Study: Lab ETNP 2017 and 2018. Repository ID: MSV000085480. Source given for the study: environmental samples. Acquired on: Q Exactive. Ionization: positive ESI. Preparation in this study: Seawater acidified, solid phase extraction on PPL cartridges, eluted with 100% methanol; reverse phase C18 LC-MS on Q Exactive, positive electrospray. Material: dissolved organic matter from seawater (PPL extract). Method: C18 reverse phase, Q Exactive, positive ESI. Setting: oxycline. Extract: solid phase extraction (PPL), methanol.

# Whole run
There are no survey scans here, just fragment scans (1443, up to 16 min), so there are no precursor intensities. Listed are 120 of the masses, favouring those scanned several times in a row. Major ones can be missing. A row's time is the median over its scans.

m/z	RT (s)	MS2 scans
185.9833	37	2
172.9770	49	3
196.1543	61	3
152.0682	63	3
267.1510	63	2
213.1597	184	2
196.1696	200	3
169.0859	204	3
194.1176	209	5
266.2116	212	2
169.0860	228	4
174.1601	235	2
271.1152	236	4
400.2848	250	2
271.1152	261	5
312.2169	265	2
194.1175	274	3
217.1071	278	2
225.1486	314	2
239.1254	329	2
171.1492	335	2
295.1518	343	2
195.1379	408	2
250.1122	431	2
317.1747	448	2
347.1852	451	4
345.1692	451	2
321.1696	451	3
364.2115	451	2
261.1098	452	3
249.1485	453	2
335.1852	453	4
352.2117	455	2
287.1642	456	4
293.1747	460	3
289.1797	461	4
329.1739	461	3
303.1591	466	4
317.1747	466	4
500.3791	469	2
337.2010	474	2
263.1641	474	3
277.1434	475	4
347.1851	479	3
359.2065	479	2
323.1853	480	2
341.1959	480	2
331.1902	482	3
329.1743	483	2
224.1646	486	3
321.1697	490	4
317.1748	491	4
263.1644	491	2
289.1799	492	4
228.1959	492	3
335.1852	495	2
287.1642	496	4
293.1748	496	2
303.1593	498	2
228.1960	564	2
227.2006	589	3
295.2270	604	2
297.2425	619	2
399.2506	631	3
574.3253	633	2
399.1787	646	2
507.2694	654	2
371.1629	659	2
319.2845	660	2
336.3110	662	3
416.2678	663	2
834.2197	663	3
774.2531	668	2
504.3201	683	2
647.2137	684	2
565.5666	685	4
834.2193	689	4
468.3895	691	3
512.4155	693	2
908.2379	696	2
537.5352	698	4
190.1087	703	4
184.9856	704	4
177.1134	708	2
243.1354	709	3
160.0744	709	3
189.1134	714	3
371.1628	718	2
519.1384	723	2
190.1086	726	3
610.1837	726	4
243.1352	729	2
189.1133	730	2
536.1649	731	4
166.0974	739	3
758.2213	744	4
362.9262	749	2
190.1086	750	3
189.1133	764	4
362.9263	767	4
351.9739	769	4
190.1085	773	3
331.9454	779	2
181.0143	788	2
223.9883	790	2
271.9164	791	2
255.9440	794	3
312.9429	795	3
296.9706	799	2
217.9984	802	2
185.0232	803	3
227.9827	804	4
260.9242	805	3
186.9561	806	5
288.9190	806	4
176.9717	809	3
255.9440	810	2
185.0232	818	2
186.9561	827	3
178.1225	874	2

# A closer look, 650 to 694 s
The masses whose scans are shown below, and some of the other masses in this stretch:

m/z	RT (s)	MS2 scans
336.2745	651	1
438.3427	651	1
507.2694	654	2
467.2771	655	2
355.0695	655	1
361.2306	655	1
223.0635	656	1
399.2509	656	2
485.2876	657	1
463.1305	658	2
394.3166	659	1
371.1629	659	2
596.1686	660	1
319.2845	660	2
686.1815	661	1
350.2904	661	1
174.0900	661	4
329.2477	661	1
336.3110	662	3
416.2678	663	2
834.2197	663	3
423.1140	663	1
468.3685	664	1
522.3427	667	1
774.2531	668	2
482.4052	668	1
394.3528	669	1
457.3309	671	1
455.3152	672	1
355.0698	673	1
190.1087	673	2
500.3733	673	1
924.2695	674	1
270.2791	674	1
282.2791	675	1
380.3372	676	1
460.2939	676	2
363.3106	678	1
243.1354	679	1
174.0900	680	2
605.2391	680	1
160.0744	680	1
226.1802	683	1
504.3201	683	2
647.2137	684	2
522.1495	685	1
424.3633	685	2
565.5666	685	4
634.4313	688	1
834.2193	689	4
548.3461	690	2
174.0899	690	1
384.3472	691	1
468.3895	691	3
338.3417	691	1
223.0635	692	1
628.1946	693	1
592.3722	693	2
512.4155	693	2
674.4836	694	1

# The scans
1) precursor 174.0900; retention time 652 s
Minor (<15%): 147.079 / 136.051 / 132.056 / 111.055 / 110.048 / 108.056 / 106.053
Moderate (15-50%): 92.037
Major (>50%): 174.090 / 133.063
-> By mass alone: 132.056 C7H6N3+, 108.056 C5H6N3+.

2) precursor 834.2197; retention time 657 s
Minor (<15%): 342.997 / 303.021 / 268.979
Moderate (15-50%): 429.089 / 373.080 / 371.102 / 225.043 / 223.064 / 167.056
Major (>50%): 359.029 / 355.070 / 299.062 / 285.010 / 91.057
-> Likely siloxane background ion.

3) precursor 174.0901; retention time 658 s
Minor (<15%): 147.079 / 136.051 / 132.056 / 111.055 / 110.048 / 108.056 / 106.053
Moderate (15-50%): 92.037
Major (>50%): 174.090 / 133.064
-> Neutral losses: HCN to 147.079. By mass alone: 132.056 C7H6N3+.

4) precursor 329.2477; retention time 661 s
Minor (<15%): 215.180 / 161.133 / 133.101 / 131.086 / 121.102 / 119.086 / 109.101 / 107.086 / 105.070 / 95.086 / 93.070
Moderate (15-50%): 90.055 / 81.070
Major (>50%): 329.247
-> Ion formula C22H33O2+; adduct and structure open.
Fragment ions:
- 81.070 = C6H9+
- 93.070 = C7H9+
- 95.086 = C7H11+
- 105.070 = C8H9+
- 107.086 = C8H11+
- 109.101 = C8H13+
- 119.086 = C9H11+
- 121.102 = C9H13+
- 131.086 = C10H11+
- 133.101 = C10H13+
- 161.133 = C12H17+
- 215.180 = C16H23+
- 329.247 = C22H33O2+ (precursor)

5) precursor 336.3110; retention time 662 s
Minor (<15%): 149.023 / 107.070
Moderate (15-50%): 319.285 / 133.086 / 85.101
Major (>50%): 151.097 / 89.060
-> Likely Triethylene Glycol Monododecyl Ether, CCCCCCCCCCCCOCCOCCOCCO or a close isomer (C18H38O4, [M+NH4]+). Class: Organooxygen compounds.
Fragment ions:
- 85.101 = C6H13+
- 107.070 = C4H11O3+
- 151.097 = C6H15O4+
- 319.285 = C18H39O4+ (loss of NH3)

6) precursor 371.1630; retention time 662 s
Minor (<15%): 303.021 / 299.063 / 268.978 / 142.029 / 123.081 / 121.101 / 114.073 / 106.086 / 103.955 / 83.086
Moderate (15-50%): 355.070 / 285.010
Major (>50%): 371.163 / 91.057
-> Likely siloxane background ion.

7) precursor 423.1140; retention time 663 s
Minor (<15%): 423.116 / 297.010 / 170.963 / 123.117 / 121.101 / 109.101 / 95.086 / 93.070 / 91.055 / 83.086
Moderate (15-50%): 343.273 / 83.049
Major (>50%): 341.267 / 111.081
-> Tentative composition C20H24ClN2O4S+. Some main peaks are unassigned, so the spectrum may be mixed.

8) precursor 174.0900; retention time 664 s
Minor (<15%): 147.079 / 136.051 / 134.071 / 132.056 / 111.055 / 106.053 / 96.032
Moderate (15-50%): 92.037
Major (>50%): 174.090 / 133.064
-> By mass alone: 132.056 C7H6N3+.

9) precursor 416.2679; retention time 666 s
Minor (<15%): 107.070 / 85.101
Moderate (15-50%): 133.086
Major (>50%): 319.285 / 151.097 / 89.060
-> Tentatively 2-[2-(2-dodecoxyethoxy)ethoxy]ethyl hydrogen sulfate, CCCCCCCCCCCCOCCOCCOCCOS(=O)(=O)O or a related isomer (C18H38O7S, [M+NH4]+).
Fragment ions:
- 85.101 = C6H13+
- 89.060 = C4H9O2+
- 107.070 = C4H11O3+
- 133.086 = C6H13O3+
- 151.097 = C6H15O4+
- 319.285 = C18H39O4+ (loss of H3NO3S)

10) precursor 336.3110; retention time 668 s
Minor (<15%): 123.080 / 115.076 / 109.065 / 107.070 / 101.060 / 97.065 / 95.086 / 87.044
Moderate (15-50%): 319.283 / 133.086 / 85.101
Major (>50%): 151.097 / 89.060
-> Likely Triethylene Glycol Monododecyl Ether, CCCCCCCCCCCCOCCOCCOCCO or a close isomer (C18H38O4, [M+NH4]+).
Fragment ions:
- 85.101 = C6H13+
- 87.044 = C4H7O2+
- 95.086 = C7H11+
- 97.065 = C6H9O+
- 101.060 = C5H9O2+
- 107.070 = C4H11O3+
- 109.065 = C7H9O+
- 115.076 = C6H11O2+
- 123.080 = C8H11O+
- 151.097 = C6H15O4+

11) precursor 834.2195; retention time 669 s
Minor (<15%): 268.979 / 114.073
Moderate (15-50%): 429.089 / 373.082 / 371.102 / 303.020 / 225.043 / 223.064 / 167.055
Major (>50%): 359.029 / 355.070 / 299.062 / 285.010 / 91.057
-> Likely siloxane background ion.

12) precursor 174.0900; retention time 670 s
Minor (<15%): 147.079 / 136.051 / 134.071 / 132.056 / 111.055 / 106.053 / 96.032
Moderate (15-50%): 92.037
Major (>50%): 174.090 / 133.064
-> Neutral losses: HCN to 147.079. By mass alone: 134.071 C7H8N3+, 132.056 C7H6N3+.

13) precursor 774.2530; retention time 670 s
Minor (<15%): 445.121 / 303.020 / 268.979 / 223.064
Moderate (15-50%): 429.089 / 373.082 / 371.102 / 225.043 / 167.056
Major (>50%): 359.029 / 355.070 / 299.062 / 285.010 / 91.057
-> Likely siloxane background ion.

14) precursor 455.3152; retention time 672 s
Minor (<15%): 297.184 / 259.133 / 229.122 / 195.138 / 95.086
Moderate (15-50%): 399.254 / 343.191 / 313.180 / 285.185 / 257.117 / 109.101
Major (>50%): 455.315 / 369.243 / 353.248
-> Tentative composition C29H43O4+.
Fragment ions:
- 95.086 = C7H11+
- 109.101 = C8H13+
- 195.138 = C12H19O2+
- 229.122 = C15H17O2+
- 257.117 = C16H17O3+
- 259.133 = C16H19O3+
- 285.185 = C19H25O2+
- 297.184 = C20H25O2+
- 313.180 = C20H25O3+
- 343.191 = C21H27O4+
- 353.248 = C24H33O2+
- 369.243 = C24H33O3+ (loss of C5H10O)
- 399.254 = C25H35O4+ (loss of C4H8)
- 455.315 = C29H43O4+ (precursor)

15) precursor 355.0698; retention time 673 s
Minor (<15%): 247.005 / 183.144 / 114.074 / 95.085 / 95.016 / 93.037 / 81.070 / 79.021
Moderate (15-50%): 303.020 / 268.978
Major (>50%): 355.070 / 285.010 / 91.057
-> Likely siloxane background ion.

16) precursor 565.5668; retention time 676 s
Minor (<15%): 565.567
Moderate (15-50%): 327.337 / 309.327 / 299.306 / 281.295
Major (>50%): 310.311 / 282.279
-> Likely N-[2-(hexadecanoylamino)ethyl]octadecanamide, CCCCCCCCCCCCCCCCCC(=O)NCCNC(=O)CCCCCCCCCCCCCCC or a close isomer (C36H72N2O2, [M+H]+).
Fragment ions:
- 281.295 = C18H37N2+
- 282.279 = C18H36NO+
- 299.306 = C18H39N2O+
- 309.327 = C20H41N2+
- 310.311 = C20H40NO+
- 327.337 = C20H43N2O+
- 565.567 = C36H73N2O2+ (precursor)

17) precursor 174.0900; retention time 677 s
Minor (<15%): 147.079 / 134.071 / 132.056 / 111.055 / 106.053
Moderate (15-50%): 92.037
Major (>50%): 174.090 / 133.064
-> By mass alone: 132.056 C7H6N3+.

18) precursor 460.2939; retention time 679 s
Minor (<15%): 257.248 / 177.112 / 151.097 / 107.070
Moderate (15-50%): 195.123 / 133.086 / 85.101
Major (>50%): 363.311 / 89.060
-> Likely CCCCCCCCCCCCOCCOCCOCCOCCOS(=O)(=O)O or a close isomer (C20H42O8S, [M+NH4]+).
Fragment ions:
- 85.101 = C6H13+
- 89.060 = C4H9O2+
- 107.070 = C4H11O3+
- 133.086 = C6H13O3+
- 151.097 = C6H15O4+
- 177.112 = C8H17O4+
- 195.123 = C8H19O5+
- 257.248 = C16H33O2+
- 363.311 = C20H43O5+ (loss of H3NO3S)

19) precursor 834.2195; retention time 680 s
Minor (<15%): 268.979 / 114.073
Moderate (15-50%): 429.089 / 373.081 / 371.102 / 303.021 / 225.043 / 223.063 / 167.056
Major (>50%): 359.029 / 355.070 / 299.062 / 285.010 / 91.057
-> Likely siloxane background ion.

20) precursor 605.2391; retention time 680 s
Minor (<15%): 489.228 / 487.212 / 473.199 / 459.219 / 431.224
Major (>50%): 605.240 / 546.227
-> Likely formula C35H32N4O6 ([M+H]+, ion C35H33N4O6+).

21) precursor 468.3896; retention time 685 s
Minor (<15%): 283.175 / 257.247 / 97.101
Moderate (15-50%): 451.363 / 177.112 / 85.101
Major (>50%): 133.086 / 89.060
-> Likely formula C24H50O7 ([M+NH4]+, ion C24H54NO7+).
Fragment ions:
- 85.101 = C6H13+
- 97.101 = C7H13+
- 257.247 = C16H33O2+
- 283.175 = C12H27O7+
- 451.363 = C24H51O7+ (loss of NH3)
Candidates for C24H50O7 [M+NH4]+, with the chance of each:
- Hexaethylene glycol monododecyl ether, CCCCCCCCCCCCOCCOCCOCCOCCOCCOCCO 38%
- CCCCCCCCCCC(C)OCCOCCOCCOCCOCCOCCO (in silico) 5%
- something else 57%

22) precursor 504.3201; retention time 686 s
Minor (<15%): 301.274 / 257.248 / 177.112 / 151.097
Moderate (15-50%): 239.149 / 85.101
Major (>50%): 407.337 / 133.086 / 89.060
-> Likely C12-alkyl-5-ethoxy-sulfate, CCCCCCCCCCCCOCCOCCOCCOCCOCCOS(=O)(=O)O or a close isomer (C22H46O9S, [M+NH4]+).
Fragment ions:
- 85.101 = C6H13+
- 89.060 = C4H9O2+
- 133.086 = C6H13O3+
- 151.097 = C6H15O4+
- 177.112 = C8H17O4+
- 239.149 = C10H23O6+
- 257.248 = C16H33O2+
- 301.274 = C18H37O3+
- 407.337 = C22H47O6+ (loss of H3NO3S)

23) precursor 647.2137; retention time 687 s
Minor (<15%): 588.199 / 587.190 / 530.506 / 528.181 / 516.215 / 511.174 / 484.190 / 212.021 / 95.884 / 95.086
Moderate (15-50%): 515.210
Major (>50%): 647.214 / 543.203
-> By mass alone: 95.086 C7H11+. Ranked ion formulas (unconfirmed): C36H31N4O8+ 0.08.

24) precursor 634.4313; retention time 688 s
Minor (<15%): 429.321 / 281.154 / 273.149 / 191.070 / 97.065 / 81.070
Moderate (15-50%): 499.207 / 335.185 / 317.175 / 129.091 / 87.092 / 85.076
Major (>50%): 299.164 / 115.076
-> Likely formula C36H56O8 ([M+NH4]+, ion C36H60NO8+).
Fragment ions:
- 81.070 = C6H9+
- 97.065 = C6H9O+
- 115.076 = C6H11O2+
- 129.091 = C7H13O2+
- 191.070 = C11H11O3+
- 273.149 = C17H21O3+
- 281.154 = C19H21O2+
- 299.164 = C19H23O3+
- 317.175 = C19H25O4+
- 335.185 = C19H27O5+
- 429.321 = C24H45O6+

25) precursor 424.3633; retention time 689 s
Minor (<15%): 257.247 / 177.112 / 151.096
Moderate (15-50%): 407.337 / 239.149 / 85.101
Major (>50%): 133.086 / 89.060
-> Likely Laureth-5, CCCCCCCCCCCCOCCOCCOCCOCCOCCO or a close isomer (C22H46O6, [M+NH4]+).
Fragment ions:
- 85.101 = C6H13+
- 151.096 = C6H15O4+
- 239.149 = C10H23O6+
- 407.337 = C22H47O6+ (loss of NH3)

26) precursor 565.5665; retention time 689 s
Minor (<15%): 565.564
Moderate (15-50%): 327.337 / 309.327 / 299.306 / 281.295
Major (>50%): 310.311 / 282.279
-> Likely N-[2-(hexadecanoylamino)ethyl]octadecanamide, CCCCCCCCCCCCCCCCCC(=O)NCCNC(=O)CCCCCCCCCCCCCCC or a close isomer (C36H72N2O2, [M+H]+).
Fragment ions:
- 281.295 = C18H37N2+
- 282.279 = C18H36NO+
- 299.306 = C18H39N2O+
- 309.327 = C20H41N2+
- 310.311 = C20H40NO+
- 327.337 = C20H43N2O+
- 565.564 = C36H73N2O2+ (precursor)

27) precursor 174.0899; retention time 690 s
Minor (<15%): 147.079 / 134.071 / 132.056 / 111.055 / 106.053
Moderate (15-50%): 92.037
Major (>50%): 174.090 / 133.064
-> Neutral losses: HCN to 147.079. By mass alone: 132.056 C7H6N3+.

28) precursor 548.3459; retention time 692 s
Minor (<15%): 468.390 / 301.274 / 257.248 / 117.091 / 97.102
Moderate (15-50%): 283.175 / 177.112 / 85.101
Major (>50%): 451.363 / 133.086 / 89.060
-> Tentatively CCCCCCCCCCCCOCCOCCOCCOCCOCCOCCOS(=O)(=O)O or a related isomer (C24H50O10S, [M+NH4]+). Class: Organic sulfuric acids and derivatives.
Fragment ions:
- 85.101 = C6H13+
- 89.060 = C4H9O2+
- 97.102 = C7H13+
- 117.091 = C6H13O2+
- 133.086 = C6H13O3+
- 177.112 = C8H17O4+
- 257.248 = C16H33O2+
- 283.175 = C12H27O7+
- 301.274 = C18H37O3+
- 451.363 = C24H51O7+ (loss of H3NO3S)

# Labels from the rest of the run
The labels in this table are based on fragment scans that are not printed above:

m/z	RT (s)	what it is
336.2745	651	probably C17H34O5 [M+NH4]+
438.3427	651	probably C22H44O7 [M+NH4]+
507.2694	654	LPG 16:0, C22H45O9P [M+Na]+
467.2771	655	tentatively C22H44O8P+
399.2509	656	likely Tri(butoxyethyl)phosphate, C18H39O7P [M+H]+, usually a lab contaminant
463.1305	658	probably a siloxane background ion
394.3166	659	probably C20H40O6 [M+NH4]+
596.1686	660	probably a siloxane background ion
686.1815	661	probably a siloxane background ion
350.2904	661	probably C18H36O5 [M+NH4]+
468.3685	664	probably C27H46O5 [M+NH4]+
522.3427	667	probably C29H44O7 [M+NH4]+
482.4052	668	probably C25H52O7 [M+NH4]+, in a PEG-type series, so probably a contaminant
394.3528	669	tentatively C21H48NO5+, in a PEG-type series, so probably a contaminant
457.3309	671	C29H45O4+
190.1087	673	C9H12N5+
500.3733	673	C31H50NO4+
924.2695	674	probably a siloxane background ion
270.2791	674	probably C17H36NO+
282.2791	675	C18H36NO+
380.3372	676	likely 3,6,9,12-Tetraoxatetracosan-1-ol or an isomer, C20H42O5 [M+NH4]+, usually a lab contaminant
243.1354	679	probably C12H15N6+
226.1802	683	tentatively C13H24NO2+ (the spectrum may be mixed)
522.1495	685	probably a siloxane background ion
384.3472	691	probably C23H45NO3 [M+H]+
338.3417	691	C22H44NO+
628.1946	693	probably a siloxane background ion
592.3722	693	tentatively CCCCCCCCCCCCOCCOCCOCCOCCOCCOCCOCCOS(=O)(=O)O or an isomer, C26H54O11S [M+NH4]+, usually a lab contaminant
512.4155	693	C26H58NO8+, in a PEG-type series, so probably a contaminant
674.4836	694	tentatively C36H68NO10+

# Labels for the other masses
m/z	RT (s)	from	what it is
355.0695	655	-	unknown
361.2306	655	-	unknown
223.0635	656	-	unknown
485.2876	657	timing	probably [M+H]+ of the molecule that gives 507.2694 (LPG 16:0)
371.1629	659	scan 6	probably a siloxane background ion
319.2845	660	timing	probably [M+H]+ of the molecule that gives 336.3110 (likely Triethylene Glycol Monododecyl Ether or an isomer), usually a lab contaminant
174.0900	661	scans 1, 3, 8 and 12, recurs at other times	unknown (perhaps background, or a peak's tail)
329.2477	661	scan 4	C22H33O2+
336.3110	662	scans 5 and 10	likely Triethylene Glycol Monododecyl Ether or an isomer, C18H38O4 [M+NH4]+, usually a lab contaminant
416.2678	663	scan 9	tentatively 2-[2-(2-dodecoxyethoxy)ethoxy]ethyl hydrogen sulfate or an isomer, C18H38O7S [M+NH4]+, usually a lab contaminant
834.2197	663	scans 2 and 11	probably a siloxane background ion
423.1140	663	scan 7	tentatively C20H24ClN2O4S+ (the spectrum may be mixed)
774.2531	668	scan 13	probably a siloxane background ion
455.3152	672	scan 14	tentatively C29H43O4+
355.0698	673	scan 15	probably a siloxane background ion
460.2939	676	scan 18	likely CCCCCCCCCCCCOCCOCCOCCOCCOS(=O)(=O)O or an isomer, C20H42O8S [M+NH4]+, usually a lab contaminant
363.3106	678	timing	probably [M+H]+ of the molecule that gives 380.3372 (likely 3,6,9,12-Tetraoxatetracosan-1-ol or an isomer), usually a lab contaminant
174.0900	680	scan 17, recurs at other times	unknown (perhaps background, or a peak's tail)
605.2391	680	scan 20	probably C35H32N4O6 [M+H]+
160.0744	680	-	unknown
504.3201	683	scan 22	likely C12-alkyl-5-ethoxy-sulfate or an isomer, C22H46O9S [M+NH4]+, usually a lab contaminant
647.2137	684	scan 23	unknown
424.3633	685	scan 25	likely Laureth-5 or an isomer, C22H46O6 [M+NH4]+, usually a lab contaminant
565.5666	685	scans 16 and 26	likely N-[2-(hexadecanoylamino)ethyl]octadecanamide or an isomer, C36H72N2O2 [M+H]+, usually a lab contaminant
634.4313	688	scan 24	probably C36H56O8 [M+NH4]+
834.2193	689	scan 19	probably a siloxane background ion
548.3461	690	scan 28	tentatively CCCCCCCCCCCCOCCOCCOCCOCCOCCOCCOS(=O)(=O)O or an isomer, C24H50O10S [M+NH4]+, usually a lab contaminant
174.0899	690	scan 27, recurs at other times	unknown (perhaps background, or a peak's tail)
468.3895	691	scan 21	probably C24H50O7 [M+NH4]+, in a PEG-type series, so probably a contaminant
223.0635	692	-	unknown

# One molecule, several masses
- At 654 s, 2 masses probably come from one molecule, LPG 16:0 (C22H45O9P): 507.2694 [M+Na]+ and 485.2876 [M+H]+.
- At 662 s, 2 masses probably come from one molecule, likely Triethylene Glycol Monododecyl Ether or an isomer (C18H38O4), usually a lab contaminant: 336.3110 [M+NH4]+ and 319.2845 [M+H]+.
- At 676 s, 2 masses probably come from one molecule, likely 3,6,9,12-Tetraoxatetracosan-1-ol or an isomer (C20H42O5), usually a lab contaminant: 380.3372 [M+NH4]+ and 363.3106 [M+H]+.